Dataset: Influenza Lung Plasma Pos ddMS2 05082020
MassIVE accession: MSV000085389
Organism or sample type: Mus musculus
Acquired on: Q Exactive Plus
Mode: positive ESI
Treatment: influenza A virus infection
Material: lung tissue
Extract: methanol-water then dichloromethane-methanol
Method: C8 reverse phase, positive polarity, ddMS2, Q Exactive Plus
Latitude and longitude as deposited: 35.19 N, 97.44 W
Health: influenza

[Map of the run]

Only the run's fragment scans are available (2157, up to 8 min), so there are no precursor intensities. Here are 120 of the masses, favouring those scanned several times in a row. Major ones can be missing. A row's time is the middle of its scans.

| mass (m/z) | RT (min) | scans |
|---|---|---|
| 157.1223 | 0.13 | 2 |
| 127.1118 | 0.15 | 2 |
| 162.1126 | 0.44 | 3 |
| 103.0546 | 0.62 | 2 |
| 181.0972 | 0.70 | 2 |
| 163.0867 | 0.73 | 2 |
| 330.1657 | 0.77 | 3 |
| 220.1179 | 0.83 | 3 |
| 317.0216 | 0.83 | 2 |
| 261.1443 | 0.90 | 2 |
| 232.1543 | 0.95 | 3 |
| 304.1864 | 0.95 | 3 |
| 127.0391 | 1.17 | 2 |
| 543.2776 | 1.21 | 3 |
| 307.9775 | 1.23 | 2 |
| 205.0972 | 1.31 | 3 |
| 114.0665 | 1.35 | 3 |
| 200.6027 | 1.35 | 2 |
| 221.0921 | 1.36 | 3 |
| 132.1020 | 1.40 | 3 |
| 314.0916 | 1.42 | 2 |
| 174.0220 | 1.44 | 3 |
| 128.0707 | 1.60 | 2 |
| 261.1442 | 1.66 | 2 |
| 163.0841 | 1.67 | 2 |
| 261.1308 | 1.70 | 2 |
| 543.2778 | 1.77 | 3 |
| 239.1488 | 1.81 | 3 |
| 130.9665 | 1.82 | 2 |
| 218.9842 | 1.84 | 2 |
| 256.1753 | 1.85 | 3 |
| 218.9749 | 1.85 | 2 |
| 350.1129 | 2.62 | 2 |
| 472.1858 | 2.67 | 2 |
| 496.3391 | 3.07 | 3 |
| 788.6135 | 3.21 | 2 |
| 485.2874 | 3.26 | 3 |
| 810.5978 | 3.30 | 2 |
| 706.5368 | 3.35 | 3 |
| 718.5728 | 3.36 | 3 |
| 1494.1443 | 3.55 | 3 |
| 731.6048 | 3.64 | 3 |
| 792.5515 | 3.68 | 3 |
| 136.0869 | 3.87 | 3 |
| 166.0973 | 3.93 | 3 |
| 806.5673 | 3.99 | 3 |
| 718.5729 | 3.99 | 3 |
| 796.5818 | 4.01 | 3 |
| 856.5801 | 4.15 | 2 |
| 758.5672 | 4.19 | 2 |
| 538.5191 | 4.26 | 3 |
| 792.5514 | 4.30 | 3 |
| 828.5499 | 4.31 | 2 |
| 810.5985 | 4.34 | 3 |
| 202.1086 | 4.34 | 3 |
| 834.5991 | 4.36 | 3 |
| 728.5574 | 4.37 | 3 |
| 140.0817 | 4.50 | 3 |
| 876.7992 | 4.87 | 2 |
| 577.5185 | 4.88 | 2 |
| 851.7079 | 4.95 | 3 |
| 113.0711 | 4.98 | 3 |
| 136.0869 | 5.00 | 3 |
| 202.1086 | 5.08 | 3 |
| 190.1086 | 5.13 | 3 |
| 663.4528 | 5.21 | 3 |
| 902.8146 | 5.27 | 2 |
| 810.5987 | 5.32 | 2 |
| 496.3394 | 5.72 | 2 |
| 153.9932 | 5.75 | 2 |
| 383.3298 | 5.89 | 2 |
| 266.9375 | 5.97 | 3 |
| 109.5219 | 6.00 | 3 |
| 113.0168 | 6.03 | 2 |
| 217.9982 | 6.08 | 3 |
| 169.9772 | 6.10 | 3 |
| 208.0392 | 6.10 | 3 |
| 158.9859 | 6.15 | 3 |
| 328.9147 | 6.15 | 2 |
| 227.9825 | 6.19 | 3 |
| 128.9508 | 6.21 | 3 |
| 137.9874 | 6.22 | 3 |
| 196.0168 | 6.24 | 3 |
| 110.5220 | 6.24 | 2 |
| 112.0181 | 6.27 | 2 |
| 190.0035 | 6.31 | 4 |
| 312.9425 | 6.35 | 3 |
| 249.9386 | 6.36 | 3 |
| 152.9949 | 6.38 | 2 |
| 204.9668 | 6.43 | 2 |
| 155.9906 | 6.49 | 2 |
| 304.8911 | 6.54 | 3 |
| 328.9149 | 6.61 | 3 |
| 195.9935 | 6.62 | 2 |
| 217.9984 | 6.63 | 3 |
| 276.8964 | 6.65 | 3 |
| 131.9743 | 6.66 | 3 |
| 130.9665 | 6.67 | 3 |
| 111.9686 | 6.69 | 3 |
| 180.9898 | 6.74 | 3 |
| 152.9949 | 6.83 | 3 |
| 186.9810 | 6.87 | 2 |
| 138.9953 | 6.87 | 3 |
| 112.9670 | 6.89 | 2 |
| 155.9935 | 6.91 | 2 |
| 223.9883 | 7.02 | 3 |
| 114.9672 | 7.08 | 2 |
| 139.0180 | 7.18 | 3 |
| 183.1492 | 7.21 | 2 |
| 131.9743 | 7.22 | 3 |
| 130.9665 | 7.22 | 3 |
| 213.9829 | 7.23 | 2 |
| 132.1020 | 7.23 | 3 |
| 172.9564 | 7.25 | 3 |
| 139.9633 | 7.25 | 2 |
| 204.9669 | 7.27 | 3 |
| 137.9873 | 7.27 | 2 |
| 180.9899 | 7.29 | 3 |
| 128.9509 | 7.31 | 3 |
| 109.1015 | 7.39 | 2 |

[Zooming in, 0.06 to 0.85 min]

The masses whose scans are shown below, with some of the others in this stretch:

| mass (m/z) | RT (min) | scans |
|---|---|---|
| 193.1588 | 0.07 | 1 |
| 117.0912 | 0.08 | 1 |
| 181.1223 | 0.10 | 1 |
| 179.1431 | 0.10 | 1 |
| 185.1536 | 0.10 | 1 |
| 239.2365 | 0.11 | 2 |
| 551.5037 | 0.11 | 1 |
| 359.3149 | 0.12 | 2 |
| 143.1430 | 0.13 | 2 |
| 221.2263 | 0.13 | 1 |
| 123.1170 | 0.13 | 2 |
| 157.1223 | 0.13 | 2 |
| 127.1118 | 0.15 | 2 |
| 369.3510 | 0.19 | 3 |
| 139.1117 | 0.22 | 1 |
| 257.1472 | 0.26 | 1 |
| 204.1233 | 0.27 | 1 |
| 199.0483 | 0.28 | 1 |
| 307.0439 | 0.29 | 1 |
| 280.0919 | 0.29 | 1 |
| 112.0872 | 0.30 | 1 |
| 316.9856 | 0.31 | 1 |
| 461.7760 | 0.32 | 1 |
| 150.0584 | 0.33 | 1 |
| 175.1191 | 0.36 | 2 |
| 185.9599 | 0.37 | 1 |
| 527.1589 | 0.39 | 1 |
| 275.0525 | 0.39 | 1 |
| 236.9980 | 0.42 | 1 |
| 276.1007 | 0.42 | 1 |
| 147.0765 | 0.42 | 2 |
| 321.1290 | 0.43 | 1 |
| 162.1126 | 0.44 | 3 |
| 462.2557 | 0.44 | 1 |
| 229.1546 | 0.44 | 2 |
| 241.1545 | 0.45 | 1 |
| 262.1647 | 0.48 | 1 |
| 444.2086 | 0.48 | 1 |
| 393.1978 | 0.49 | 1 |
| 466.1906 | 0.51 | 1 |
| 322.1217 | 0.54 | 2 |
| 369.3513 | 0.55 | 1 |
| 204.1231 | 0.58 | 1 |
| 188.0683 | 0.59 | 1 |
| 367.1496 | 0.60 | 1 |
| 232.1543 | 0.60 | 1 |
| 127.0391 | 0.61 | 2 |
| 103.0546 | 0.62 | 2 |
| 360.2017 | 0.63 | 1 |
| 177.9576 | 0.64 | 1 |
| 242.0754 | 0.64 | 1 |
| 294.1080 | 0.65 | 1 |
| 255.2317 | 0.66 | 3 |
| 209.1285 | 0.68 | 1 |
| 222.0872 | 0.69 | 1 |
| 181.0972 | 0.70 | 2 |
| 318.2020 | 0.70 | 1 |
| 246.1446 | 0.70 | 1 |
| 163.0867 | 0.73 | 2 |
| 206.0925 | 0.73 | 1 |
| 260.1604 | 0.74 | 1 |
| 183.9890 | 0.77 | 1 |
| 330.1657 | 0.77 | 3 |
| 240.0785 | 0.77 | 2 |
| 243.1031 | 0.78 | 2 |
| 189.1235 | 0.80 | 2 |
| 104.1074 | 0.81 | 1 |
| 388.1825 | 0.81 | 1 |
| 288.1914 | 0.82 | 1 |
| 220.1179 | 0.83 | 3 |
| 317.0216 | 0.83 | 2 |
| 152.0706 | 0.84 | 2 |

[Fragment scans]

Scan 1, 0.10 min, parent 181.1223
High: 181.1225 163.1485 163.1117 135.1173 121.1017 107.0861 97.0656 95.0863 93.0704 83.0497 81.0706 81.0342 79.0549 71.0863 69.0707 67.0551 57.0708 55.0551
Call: The ion is C11H17O2+.
Annotated peaks:
  m/z 181.1225 C11H17O2+ (precursor)
  m/z 163.1117 C11H15O+
  m/z 135.1173 C10H15+
  m/z 121.1017 C9H13+
  m/z 107.0861 C8H11+
  m/z 97.0656 C6H9O+
  m/z 95.0863 C7H11+
  m/z 93.0704 C7H9+
  m/z 83.0497 C5H7O+
  m/z 81.0706 C6H9+
  m/z 81.0342 C5H5O+
  m/z 79.0549 C6H7+
  m/z 71.0863 C5H11+
  m/z 69.0707 C5H9+
  m/z 67.0551 C5H7+
  m/z 57.0708 C4H9+
  m/z 55.0551 C4H7+

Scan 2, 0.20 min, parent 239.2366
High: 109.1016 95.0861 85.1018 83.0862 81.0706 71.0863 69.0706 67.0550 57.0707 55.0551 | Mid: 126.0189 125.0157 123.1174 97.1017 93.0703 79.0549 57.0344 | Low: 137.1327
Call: The ion is C16H31O+. Class: Fatty Acyls.
Annotated peaks:
  m/z 137.1327 C10H17+
  m/z 123.1174 C9H15+
  m/z 109.1016 C8H13+
  m/z 97.1017 C7H13+
  m/z 95.0861 C7H11+
  m/z 93.0703 C7H9+
  m/z 85.1018 C6H13+
  m/z 83.0862 C6H11+
  m/z 81.0706 C6H9+
  m/z 79.0549 C6H7+
  m/z 71.0863 C5H11+
  m/z 69.0706 C5H9+
  m/z 67.0550 C5H7+
  m/z 57.0707 C4H9+
  m/z 57.0344 C3H5O+
  m/z 55.0551 C4H7+

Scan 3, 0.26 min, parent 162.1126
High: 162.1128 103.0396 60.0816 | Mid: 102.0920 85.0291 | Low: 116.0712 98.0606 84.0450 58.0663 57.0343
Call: The ion is C7H16NO3+.
Annotated peaks:
  m/z 162.1128 C7H16NO3+ (precursor)
  m/z 103.0396 C4H7O3+
  m/z 102.0920 C5H12NO+
  m/z 85.0291 C4H5O2+
  m/z 84.0450 C4H6NO+
  m/z 60.0816 C3H10N+

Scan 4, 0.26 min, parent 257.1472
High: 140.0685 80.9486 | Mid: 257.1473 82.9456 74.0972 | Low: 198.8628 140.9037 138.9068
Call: The ion is C10H22N2NaO4+.
Annotated peaks:
  m/z 257.1473 C10H22N2NaO4+ (precursor)
  m/z 140.0685 C5H11NNaO2+
  m/z 74.0972 C4H12N+

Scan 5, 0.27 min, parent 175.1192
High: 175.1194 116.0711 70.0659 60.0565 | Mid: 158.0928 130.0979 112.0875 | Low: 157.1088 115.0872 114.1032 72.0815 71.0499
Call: Putatively Arginine (C6H14N4O2, [M+H]+): N=C(N)NCCCC(N)C(=O)O.
Annotated peaks:
  m/z 175.1194 C6H15N4O2+ (precursor)
  m/z 158.0928 C6H12N3O2+
  m/z 130.0979 C5H12N3O+
  m/z 116.0711 C5H10NO2+ from *CCCC(N)C(=O)O
  m/z 112.0875 C5H10N3+
  m/z 72.0815 C4H10N+
  m/z 71.0499 C4H7O+
  m/z 70.0659 C4H8N+

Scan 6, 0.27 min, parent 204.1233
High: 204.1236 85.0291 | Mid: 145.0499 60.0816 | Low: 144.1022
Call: The ion is C9H18NO4+.
Annotated peaks:
  m/z 204.1236 C9H18NO4+ (precursor)
  m/z 145.0499 C6H9O4+
  m/z 85.0291 C4H5O2+
  m/z 60.0816 C3H10N+

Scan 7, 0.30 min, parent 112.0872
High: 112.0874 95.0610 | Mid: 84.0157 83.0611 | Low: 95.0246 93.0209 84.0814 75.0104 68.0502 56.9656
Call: Best structure, with high confidence: Histamine, NCCc1c[nH]cn1 (C5H9N3, [M+H]+).
Possible structures for C5H9N3 [M+H]+ (probability):
  Histamine, NCCc1c[nH]cn1 95%
  something else 5%
Annotated peaks:
  m/z 112.0874 C5H10N3+ (precursor)
  m/z 95.0610 C5H7N2+
  m/z 83.0611 C4H7N2+
  m/z 68.0502 C4H6N+

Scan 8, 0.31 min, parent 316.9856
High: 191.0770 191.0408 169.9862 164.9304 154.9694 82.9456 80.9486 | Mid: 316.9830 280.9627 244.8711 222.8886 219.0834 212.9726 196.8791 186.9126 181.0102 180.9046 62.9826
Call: Likely inorganic or metal-containing ion.

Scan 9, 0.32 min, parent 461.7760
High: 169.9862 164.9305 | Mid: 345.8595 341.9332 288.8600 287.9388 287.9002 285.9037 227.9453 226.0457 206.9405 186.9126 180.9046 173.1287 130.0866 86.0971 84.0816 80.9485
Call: Likely inorganic or metal-containing ion.

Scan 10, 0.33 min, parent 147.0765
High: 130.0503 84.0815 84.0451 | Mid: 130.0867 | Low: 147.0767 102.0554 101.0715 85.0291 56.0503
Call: [M+H]+ of Glutamine (C5H10N2O3); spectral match. OC(=O)C(N)CCC(=N)O.
Annotated peaks:
  m/z 147.0767 C5H11N2O3+ (precursor)
  m/z 130.0503 C5H8NO3+
  m/z 102.0554 C4H8NO2+
  m/z 101.0715 C4H9N2O+
  m/z 85.0291 C4H5O2+
  m/z 84.0451 C4H6NO+
  m/z 56.0503 C3H6N+

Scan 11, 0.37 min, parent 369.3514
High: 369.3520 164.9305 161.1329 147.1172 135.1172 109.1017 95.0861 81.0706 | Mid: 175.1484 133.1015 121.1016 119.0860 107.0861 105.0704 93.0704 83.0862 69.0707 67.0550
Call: The ion is C27H45+. Class: Steroids and steroid derivatives.
Annotated peaks:
  m/z 369.3520 C27H45+ (precursor)
  m/z 175.1484 C13H19+
  m/z 161.1329 C12H17+
  m/z 147.1172 C11H15+
  m/z 135.1172 C10H15+
  m/z 133.1015 C10H13+
  m/z 121.1016 C9H13+
  m/z 119.0860 C9H11+
  m/z 109.1017 C8H13+
  m/z 107.0861 C8H11+
  m/z 105.0704 C8H9+
  m/z 95.0861 C7H11+
  m/z 93.0704 C7H9+
  m/z 83.0862 C6H11+
  m/z 81.0706 C6H9+
  m/z 69.0707 C5H9+
  m/z 67.0550 C5H7+

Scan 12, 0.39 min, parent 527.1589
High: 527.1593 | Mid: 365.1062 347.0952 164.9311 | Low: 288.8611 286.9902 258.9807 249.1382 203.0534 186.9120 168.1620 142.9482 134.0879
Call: The ion is C18H32NaO16+.
Annotated peaks:
  m/z 527.1593 C18H32NaO16+ (precursor)
  m/z 365.1062 C12H22NaO11+
  m/z 347.0952 C12H20NaO10+
  m/z 203.0534 C6H12NaO6+

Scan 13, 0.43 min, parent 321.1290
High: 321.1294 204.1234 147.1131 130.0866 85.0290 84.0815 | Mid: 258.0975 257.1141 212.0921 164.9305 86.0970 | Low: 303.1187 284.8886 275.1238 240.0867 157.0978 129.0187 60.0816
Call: Likely formula C12H20N2O8 ([M+H]+, ion C12H21N2O8+).
Possible structures for C12H20N2O8 [M+H]+ (probability):
  NC(CCCCNC(=O)C(O)(CC(=O)O)CC(=O)O)C(=O)O 18%
  NCCCCC(NC(=O)C(O)(CC(=O)O)CC(=O)O)C(=O)O (in silico) 4%
  NCCCCC(N)C(=O)OC(=O)CC(O)(CC(=O)O)C(=O)O 4%
  something else 74%
Annotated peaks:
  m/z 321.1294 C12H21N2O8+ (precursor)
  m/z 275.1238 C11H19N2O6+
  m/z 258.0975 C11H16NO6+
  m/z 257.1141 C11H17N2O5+
  m/z 212.0921 C10H14NO4+
  m/z 204.1234 C9H18NO4+
  m/z 147.1131 C6H15N2O2+
  m/z 130.0866 C6H12NO2+
  m/z 129.0187 C5H5O4+
  m/z 86.0970 C5H12N+
  m/z 85.0290 C4H5O2+
  m/z 84.0815 C5H10N+
  m/z 60.0816 C3H10N+

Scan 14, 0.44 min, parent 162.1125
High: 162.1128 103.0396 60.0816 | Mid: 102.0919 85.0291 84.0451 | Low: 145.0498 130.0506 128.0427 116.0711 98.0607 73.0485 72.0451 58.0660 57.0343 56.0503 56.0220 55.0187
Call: The ion is C7H16NO3+.
Annotated peaks:
  m/z 162.1128 C7H16NO3+ (precursor)
  m/z 116.0711 C5H10NO2+
  m/z 103.0396 C4H7O3+
  m/z 102.0919 C5H12NO+
  m/z 98.0607 C5H8NO+
  m/z 85.0291 C4H5O2+
  m/z 84.0451 C4H6NO+
  m/z 72.0451 C3H6NO+
  m/z 60.0816 C3H10N+
  m/z 57.0343 C3H5O+
  m/z 56.0503 C3H6N+
  m/z 55.0187 C3H3O+

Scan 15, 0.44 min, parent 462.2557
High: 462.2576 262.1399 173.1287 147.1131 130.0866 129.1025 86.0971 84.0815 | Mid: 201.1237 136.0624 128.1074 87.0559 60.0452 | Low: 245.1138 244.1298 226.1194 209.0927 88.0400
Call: Likely formula C19H35N5O8 ([M+H]+, ion C19H36N5O8+).
Possible structures for C19H35N5O8 [M+H]+ (probability):
  CC(C)CC(NC(=O)C(N)CO)C(=O)NC(CC(=O)O)C(=O)NC(CCCCN)C(=O)O (in silico) 8%
  CCC(C)C(NC(=O)C(N)CO)C(=O)NC(CC(=O)O)C(=O)NC(CCCCN)C(=O)O (in silico) 5%
  something else 87%
Annotated peaks:
  m/z 462.2576 C19H36N5O8+ (precursor)
  m/z 262.1399 C10H20N3O5+
  m/z 245.1138 C10H17N2O5+
  m/z 244.1298 C10H18N3O4+
  m/z 226.1194 C10H16N3O3+
  m/z 209.0927 C10H13N2O3+
  m/z 201.1237 C9H17N2O3+
  m/z 173.1287 C8H17N2O2+
  m/z 147.1131 C6H15N2O2+
  m/z 136.0624 C5H6N5+
  m/z 130.0866 C6H12NO2+
  m/z 129.1025 C6H13N2O+
  m/z 128.1074 C7H14NO+
  m/z 88.0400 C3H6NO2+
  m/z 87.0559 C3H7N2O+
  m/z 86.0971 C5H12N+
  m/z 84.0815 C5H10N+
  m/z 60.0452 C2H6NO+

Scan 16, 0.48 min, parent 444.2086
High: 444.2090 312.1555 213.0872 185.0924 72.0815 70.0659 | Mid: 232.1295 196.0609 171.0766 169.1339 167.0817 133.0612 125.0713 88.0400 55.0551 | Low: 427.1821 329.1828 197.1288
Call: Likely formula C18H29N5O8 ([M+H]+, ion C18H30N5O8+).
Possible structures for C18H29N5O8 [M+H]+ (probability):
  CC(C)C(NC(=O)C1CCCN1C(=O)C(N)CC(=O)O)C(=O)NC(CC(N)=O)C(=O)O (in silico) 18%
  something else 82%
Annotated peaks:
  m/z 444.2090 C18H30N5O8+ (precursor)
  m/z 312.1555 C14H22N3O5+
  m/z 232.1295 C9H18N3O4+
  m/z 213.0872 C9H13N2O4+
  m/z 196.0609 C9H10NO4+
  m/z 185.0924 C8H13N2O3+
  m/z 171.0766 C7H11N2O3+
  m/z 169.1339 C9H17N2O+
  m/z 167.0817 C8H11N2O2+
  m/z 133.0612 C4H9N2O3+
  m/z 125.0713 C6H9N2O+
  m/z 88.0400 C3H6NO2+
  m/z 72.0815 C4H10N+
  m/z 70.0659 C4H8N+
  m/z 55.0551 C4H7+

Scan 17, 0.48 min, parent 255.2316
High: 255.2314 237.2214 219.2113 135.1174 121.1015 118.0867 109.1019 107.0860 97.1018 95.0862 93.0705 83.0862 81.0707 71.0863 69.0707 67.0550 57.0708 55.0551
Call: 16-hydroxypalmitic acid, C16H32O3, [M+H-H2O]+, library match (level 2). SMILES O=C(O)CCCCCCCCCCCCCCCO Chain, branch and double-bond positions are not determined.
Annotated peaks:
  m/z 255.2314 C16H31O2+ (precursor)
  m/z 237.2214 C16H29O+
  m/z 219.2113 C16H27+
  m/z 135.1174 C10H15+
  m/z 121.1015 C9H13+
  m/z 109.1019 C8H13+
  m/z 107.0860 C8H11+
  m/z 97.1018 C7H13+
  m/z 95.0862 C7H11+
  m/z 93.0705 C7H9+
  m/z 83.0862 C6H11+
  m/z 81.0707 C6H9+
  m/z 71.0863 C5H11+
  m/z 69.0707 C5H9+
  m/z 67.0550 C5H7+
  m/z 57.0708 C4H9+
  m/z 55.0551 C4H7+

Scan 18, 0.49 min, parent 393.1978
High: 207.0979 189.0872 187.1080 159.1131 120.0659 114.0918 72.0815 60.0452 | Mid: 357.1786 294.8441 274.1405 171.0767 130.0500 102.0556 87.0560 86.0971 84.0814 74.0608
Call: Likely formula C15H28N4O8 ([M+H]+, ion C15H29N4O8+).
Possible structures for C15H28N4O8 [M+H]+ (probability):
  CC(C)C(NC(=O)C(N)CO)C(=O)NC(CO)C(=O)NC(C(=O)O)C(C)O (in silico) 18%
  something else 82%
Annotated peaks:
  m/z 357.1786 C15H25N4O6+
  m/z 274.1405 C11H20N3O5+
  m/z 207.0979 C7H15N2O5+
  m/z 189.0872 C7H13N2O4+
  m/z 187.1080 C8H15N2O3+
  m/z 171.0767 C7H11N2O3+
  m/z 159.1131 C7H15N2O2+
  m/z 130.0500 C5H8NO3+
  m/z 120.0659 C4H10NO3+
  m/z 114.0918 C6H12NO+
  m/z 102.0556 C4H8NO2+
  m/z 87.0560 C3H7N2O+
  m/z 86.0971 C5H12N+
  m/z 84.0814 C5H10N+
  m/z 74.0608 C3H8NO+
  m/z 72.0815 C4H10N+
  m/z 60.0452 C2H6NO+

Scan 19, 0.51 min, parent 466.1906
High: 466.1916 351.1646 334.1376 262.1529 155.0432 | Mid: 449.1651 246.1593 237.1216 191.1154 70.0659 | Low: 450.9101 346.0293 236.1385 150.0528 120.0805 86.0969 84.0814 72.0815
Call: Appears at about the same time as scan 16, and the two masses fit one molecule, C18H29N5O8, as [M+H]+ there and [M+Na]+ here. The ion is then C18H29N5NaO8+.
Possible structures for C18H29N5O8 [M+Na]+ (probability):
  CC(C)C(NC(=O)C1CCCN1C(=O)C(N)CC(=O)O)C(=O)NC(CC(N)=O)C(=O)O (in silico) 6%
  CC(C)C(NC(=O)C1CCCN1)C(=O)NC(CC(=O)O)C(=O)NC(CC(N)=O)C(=O)O (in silico) 4%
  something else 90%
Annotated peaks:
  m/z 466.1916 C18H29N5NaO8+ (precursor)
  m/z 449.1651 C18H26N4NaO8+
  m/z 351.1646 C14H24N4NaO5+
  m/z 246.1593 C12H21N3NaO+
  m/z 236.1385 C10H19N3NaO2+
  m/z 191.1154 C6H15N4O3+
  m/z 155.0432 C4H8N2NaO3+
  m/z 150.0528 C6H9NNaO2+
  m/z 120.0805 C8H10N+
  m/z 86.0969 C5H12N+
  m/z 84.0814 C5H10N+
  m/z 72.0815 C4H10N+
  m/z 70.0659 C4H8N+

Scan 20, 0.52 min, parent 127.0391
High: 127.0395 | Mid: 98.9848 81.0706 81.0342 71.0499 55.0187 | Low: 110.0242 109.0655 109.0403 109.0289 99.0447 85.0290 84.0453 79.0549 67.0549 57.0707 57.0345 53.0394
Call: The ion is C6H7O3+.
Annotated peaks:
  m/z 127.0395 C6H7O3+ (precursor)
  m/z 109.0289 C6H5O2+
  m/z 99.0447 C5H7O2+
  m/z 85.0290 C4H5O2+
  m/z 81.0342 C5H5O+
  m/z 71.0499 C4H7O+
  m/z 57.0345 C3H5O+
  m/z 55.0187 C3H3O+
  m/z 53.0394 C4H5+

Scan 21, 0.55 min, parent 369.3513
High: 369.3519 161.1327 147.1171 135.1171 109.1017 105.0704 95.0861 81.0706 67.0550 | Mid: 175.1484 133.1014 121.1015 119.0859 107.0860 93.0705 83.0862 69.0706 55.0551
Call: The ion is C27H45+. Class: Steroids and steroid derivatives.
Annotated peaks:
  m/z 369.3519 C27H45+ (precursor)
  m/z 175.1484 C13H19+
  m/z 161.1327 C12H17+
  m/z 147.1171 C11H15+
  m/z 135.1171 C10H15+
  m/z 133.1014 C10H13+
  m/z 121.1015 C9H13+
  m/z 119.0859 C9H11+
  m/z 109.1017 C8H13+
  m/z 107.0860 C8H11+
  m/z 105.0704 C8H9+
  m/z 95.0861 C7H11+
  m/z 93.0705 C7H9+
  m/z 83.0862 C6H11+
  m/z 81.0706 C6H9+
  m/z 69.0706 C5H9+
  m/z 67.0550 C5H7+
  m/z 55.0551 C4H7+

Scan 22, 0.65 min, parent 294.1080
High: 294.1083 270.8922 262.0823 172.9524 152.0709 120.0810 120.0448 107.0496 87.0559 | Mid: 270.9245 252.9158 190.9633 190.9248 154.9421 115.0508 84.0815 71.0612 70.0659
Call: Best ion formula, uncertain: C13H16N3O5+.
Annotated peaks:
  m/z 294.1083 C13H16N3O5+ (precursor)
  m/z 262.0823 C12H12N3O4+
  m/z 152.0709 C8H10NO2+
  m/z 120.0810 C8H10N+
  m/z 120.0448 C7H6NO+
  m/z 115.0508 C4H7N2O2+
  m/z 107.0496 C7H7O+
  m/z 87.0559 C3H7N2O+
  m/z 84.0815 C5H10N+
  m/z 71.0612 C3H7N2+
  m/z 70.0659 C4H8N+

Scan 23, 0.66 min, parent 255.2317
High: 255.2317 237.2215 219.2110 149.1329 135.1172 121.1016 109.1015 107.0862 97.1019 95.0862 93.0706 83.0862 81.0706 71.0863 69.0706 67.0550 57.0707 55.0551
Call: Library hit: 16-hydroxypalmitic acid; C16H32O3; [M+H-H2O]+; O=C(O)CCCCCCCCCCCCCCCO. The spectrum does not place double bonds or branches.
Annotated peaks:
  m/z 255.2317 C16H31O2+ (precursor)
  m/z 237.2215 C16H29O+
  m/z 219.2110 C16H27+
  m/z 135.1172 C10H15+
  m/z 121.1016 C9H13+
  m/z 109.1015 C8H13+
  m/z 107.0862 C8H11+
  m/z 97.1019 C7H13+
  m/z 95.0862 C7H11+
  m/z 93.0706 C7H9+
  m/z 83.0862 C6H11+
  m/z 81.0706 C6H9+
  m/z 71.0863 C5H11+
  m/z 69.0706 C5H9+
  m/z 67.0550 C5H7+
  m/z 57.0707 C4H9+
  m/z 55.0551 C4H7+

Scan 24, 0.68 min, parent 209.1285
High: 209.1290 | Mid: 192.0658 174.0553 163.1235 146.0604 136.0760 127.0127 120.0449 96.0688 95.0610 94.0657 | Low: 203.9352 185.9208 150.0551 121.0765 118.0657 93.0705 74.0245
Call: The ion is C11H17N2O2+.
Annotated peaks:
  m/z 209.1290 C11H17N2O2+ (precursor)
  m/z 163.1235 C10H15N2+
  m/z 150.0551 C8H8NO2+
  m/z 146.0604 C9H8NO+
  m/z 136.0760 C8H10NO+
  m/z 121.0765 C7H9N2+
  m/z 120.0449 C7H6NO+
  m/z 118.0657 C8H8N+
  m/z 95.0610 C5H7N2+
  m/z 94.0657 C6H8N+
  m/z 93.0705 C7H9+
  m/z 74.0245 C2H4NO2+

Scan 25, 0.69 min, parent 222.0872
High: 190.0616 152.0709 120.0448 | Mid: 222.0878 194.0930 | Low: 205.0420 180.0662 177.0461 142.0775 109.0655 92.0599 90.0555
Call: Likely formula C10H11N3O3 ([M+H]+, ion C10H12N3O3+).
Annotated peaks:
  m/z 222.0878 C10H12N3O3+ (precursor)
  m/z 194.0930 C9H12N3O2+
  m/z 190.0616 C9H8N3O2+
  m/z 152.0709 C8H10NO2+
  m/z 120.0448 C7H6NO+

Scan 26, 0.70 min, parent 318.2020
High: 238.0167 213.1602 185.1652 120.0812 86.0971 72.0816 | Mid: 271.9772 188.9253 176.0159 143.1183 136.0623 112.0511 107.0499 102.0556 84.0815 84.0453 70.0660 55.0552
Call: Likely formula C14H27N3O5 ([M+H]+, ion C14H28N3O5+).
Possible structures for C14H27N3O5 [M+H]+ (probability):
  Val-Ile-Ser, CCC(C)C(NC(=O)C(N)C(C)C)C(=O)NC(CO)C(=O)O 13%
  Val-Leu-Ser, CC(C)CC(NC(=O)C(N)C(C)C)C(=O)NC(CO)C(=O)O 6%
  Ile-Val-Ser, CCC(C)C(N)C(=O)NC(C(=O)NC(CO)C(=O)O)C(C)C 6%
  Leu-Val-Ser, CC(C)CC(N)C(=O)NC(C(=O)NC(CO)C(=O)O)C(C)C 3%
  something else 72%
Annotated peaks:
  m/z 213.1602 C11H21N2O2+
  m/z 185.1652 C10H21N2O+
  m/z 143.1183 C7H15N2O+
  m/z 120.0812 C8H10N+
  m/z 112.0511 C4H6N3O+
  m/z 107.0499 C7H7O+
  m/z 102.0556 C4H8NO2+
  m/z 86.0971 C5H12N+
  m/z 84.0815 C5H10N+
  m/z 84.0453 C4H6NO+
  m/z 72.0816 C4H10N+
  m/z 70.0660 C4H8N+
  m/z 55.0552 C4H7+

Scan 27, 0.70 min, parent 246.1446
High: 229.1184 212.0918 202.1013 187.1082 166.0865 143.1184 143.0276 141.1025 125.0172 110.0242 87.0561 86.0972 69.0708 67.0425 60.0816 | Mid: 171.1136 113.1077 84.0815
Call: Best ion formula, uncertain: C10H20N3O4+.
Possible structures for C10H19N3O4 [M+H]+ (probability):
  Asn-Leu, CC(C)CC(NC(=O)C(N)CC(N)=O)C(=O)O 15%
  Asparaginyl-Isoleucine, CCC(C)C(NC(=O)C(N)CC(N)=O)C(=O)O 4%
  leucylasparagine, CC(C)CC(N)C(=O)NC(CC(N)=O)C(=O)O 3%
  something else 78%
Annotated peaks:
  m/z 229.1184 C10H17N2O4+
  m/z 187.1082 C8H15N2O3+
  m/z 171.1136 C8H15N2O2+
  m/z 166.0865 C9H12NO2+
  m/z 143.1184 C7H15N2O+
  m/z 141.1025 C7H13N2O+
  m/z 113.1077 C6H13N2+
  m/z 110.0242 C5H4NO2+
  m/z 87.0561 C3H7N2O+
  m/z 86.0972 C5H12N+
  m/z 84.0815 C5H10N+
  m/z 69.0708 C5H9+
  m/z 60.0816 C3H10N+

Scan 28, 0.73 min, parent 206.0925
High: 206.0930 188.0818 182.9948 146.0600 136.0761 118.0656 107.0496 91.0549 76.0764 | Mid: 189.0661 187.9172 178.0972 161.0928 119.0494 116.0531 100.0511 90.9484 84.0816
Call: C10H12N3O2+ fits the precursor's mass; [M+H]+ of C10H11N3O2. Structure not assigned.
Annotated peaks:
  m/z 206.0930 C10H12N3O2+ (precursor)
  m/z 189.0661 C10H9N2O2+
  m/z 188.0818 C10H10N3O+
  m/z 146.0600 C9H8NO+
  m/z 136.0761 C8H10NO+
  m/z 119.0494 C8H7O+
  m/z 118.0656 C8H8N+
  m/z 107.0496 C7H7O+
  m/z 100.0511 C3H6N3O+
  m/z 91.0549 C7H7+

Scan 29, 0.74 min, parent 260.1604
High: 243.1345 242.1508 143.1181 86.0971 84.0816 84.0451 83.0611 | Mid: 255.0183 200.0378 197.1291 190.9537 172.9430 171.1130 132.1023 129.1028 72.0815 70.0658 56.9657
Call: Likely formula C11H21N3O4 ([M+H]+, ion C11H22N3O4+). Class: Carboxylic acids and derivatives.
Possible structures for C11H21N3O4 [M+H]+ (probability):
  Gln-Ile, CCC(C)C(NC(=O)C(N)CCC(N)=O)C(=O)O 13%
  Gln-Leu, CC(C)CC(NC(=O)C(N)CCC(N)=O)C(=O)O 4%
  something else 83%
Annotated peaks:
  m/z 243.1345 C11H19N2O4+
  m/z 242.1508 C11H20N3O3+
  m/z 197.1291 C10H17N2O2+
  m/z 171.1130 C8H15N2O2+
  m/z 143.1181 C7H15N2O+
  m/z 132.1023 C6H14NO2+
  m/z 129.1028 C6H13N2O+
  m/z 86.0971 C5H12N+
  m/z 84.0816 C5H10N+
  m/z 84.0451 C4H6NO+
  m/z 83.0611 C4H7N2+
  m/z 72.0815 C4H10N+
  m/z 70.0658 C4H8N+

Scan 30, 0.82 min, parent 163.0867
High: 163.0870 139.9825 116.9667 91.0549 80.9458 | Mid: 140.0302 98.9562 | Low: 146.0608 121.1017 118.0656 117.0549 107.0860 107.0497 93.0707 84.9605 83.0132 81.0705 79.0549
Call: Best ion formula, uncertain: C9H11N2O+. This spectrum alone may not be enough to confirm it. Much of the strong signal is not assigned to this ion.

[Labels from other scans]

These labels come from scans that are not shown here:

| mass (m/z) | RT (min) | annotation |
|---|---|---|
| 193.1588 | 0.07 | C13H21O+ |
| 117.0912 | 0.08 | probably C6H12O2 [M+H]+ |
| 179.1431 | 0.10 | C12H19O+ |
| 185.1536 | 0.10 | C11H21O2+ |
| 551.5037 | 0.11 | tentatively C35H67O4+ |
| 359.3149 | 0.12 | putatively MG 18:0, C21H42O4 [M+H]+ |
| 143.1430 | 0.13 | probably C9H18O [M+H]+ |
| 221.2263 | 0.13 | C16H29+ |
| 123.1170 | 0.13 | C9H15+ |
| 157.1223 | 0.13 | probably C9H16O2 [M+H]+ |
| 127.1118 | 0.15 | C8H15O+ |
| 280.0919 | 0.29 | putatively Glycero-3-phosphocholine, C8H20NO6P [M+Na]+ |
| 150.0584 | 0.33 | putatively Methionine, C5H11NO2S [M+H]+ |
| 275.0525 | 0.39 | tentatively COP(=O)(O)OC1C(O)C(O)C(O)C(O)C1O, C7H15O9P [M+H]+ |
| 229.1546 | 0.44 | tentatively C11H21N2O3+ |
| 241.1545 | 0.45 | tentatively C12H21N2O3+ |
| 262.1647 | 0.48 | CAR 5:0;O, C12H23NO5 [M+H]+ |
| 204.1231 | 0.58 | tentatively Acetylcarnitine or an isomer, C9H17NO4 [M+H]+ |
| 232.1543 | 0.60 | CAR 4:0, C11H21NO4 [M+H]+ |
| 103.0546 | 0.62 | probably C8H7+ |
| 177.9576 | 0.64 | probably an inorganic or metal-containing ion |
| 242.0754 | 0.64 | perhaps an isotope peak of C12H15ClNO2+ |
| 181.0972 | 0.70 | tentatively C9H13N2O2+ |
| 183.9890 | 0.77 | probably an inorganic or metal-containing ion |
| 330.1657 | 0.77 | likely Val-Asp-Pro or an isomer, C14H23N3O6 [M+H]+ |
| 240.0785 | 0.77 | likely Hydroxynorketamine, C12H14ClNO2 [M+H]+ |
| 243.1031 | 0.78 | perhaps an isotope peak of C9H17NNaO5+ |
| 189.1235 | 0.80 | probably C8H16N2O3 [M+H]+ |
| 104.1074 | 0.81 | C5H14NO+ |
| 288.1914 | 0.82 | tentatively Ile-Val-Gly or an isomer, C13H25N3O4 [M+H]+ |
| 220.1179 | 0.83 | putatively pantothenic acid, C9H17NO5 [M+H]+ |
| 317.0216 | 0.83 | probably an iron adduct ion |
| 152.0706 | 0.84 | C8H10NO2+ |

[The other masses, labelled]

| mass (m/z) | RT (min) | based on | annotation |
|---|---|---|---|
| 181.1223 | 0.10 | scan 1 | C11H17O2+ |
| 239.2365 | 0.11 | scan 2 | C16H31O+ |
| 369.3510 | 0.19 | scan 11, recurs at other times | C27H45+ (perhaps background, or a peak's tail) |
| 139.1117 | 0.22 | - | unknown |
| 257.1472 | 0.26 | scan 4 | C10H22N2NaO4+ |
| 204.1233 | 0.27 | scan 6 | C9H18NO4+ |
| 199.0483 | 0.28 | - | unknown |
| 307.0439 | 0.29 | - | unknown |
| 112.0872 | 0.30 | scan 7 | Histamine, C5H9N3 [M+H]+ |
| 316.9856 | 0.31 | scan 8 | probably an inorganic or metal-containing ion |
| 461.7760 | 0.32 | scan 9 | probably an inorganic or metal-containing ion |
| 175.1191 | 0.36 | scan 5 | putatively Arginine, C6H14N4O2 [M+H]+ |
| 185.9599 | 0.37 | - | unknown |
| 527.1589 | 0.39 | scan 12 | C18H32NaO16+ |
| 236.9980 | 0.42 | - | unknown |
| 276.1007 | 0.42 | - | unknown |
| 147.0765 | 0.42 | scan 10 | putatively Glutamine, C5H10N2O3 [M+H]+ |
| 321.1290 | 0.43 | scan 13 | probably C12H20N2O8 [M+H]+ |
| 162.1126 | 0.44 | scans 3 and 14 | C7H16NO3+ |
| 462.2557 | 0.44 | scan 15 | probably C19H35N5O8 [M+H]+ |
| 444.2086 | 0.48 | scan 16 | probably C18H29N5O8 [M+H]+ |
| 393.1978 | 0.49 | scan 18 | probably C15H28N4O8 [M+H]+ |
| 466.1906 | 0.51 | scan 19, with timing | probably [M+Na]+ of the molecule that gives 444.2086 (C18H29N5O8) |
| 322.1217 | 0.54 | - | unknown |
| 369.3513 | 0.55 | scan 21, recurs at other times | C27H45+ (perhaps background, or a peak's tail) |
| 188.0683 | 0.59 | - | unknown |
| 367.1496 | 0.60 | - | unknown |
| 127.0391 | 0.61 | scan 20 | C6H7O3+ |
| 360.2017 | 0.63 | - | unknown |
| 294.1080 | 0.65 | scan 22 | tentatively C13H16N3O5+ |
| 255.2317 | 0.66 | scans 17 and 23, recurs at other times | putatively 16-hydroxypalmitic acid or an isomer, C16H32O3 [M+H-H2O]+ (perhaps background, or a peak's tail) |
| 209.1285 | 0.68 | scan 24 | C11H17N2O2+ |
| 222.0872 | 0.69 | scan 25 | probably C10H11N3O3 [M+H]+ |
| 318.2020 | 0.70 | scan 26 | probably C14H27N3O5 [M+H]+ |
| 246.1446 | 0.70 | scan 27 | tentatively C10H20N3O4+ |
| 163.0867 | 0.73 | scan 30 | tentatively C9H11N2O+ (the spectrum may be mixed) |
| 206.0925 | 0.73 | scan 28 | probably C10H11N3O2 [M+H]+ |
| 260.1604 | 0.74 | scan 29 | probably C11H21N3O4 [M+H]+ |
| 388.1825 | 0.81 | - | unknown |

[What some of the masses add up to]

- At 0.48 min, 2 masses probably come from one molecule, C18H29N5O8: 444.2086 [M+H]+ and 466.1906 [M+Na]+.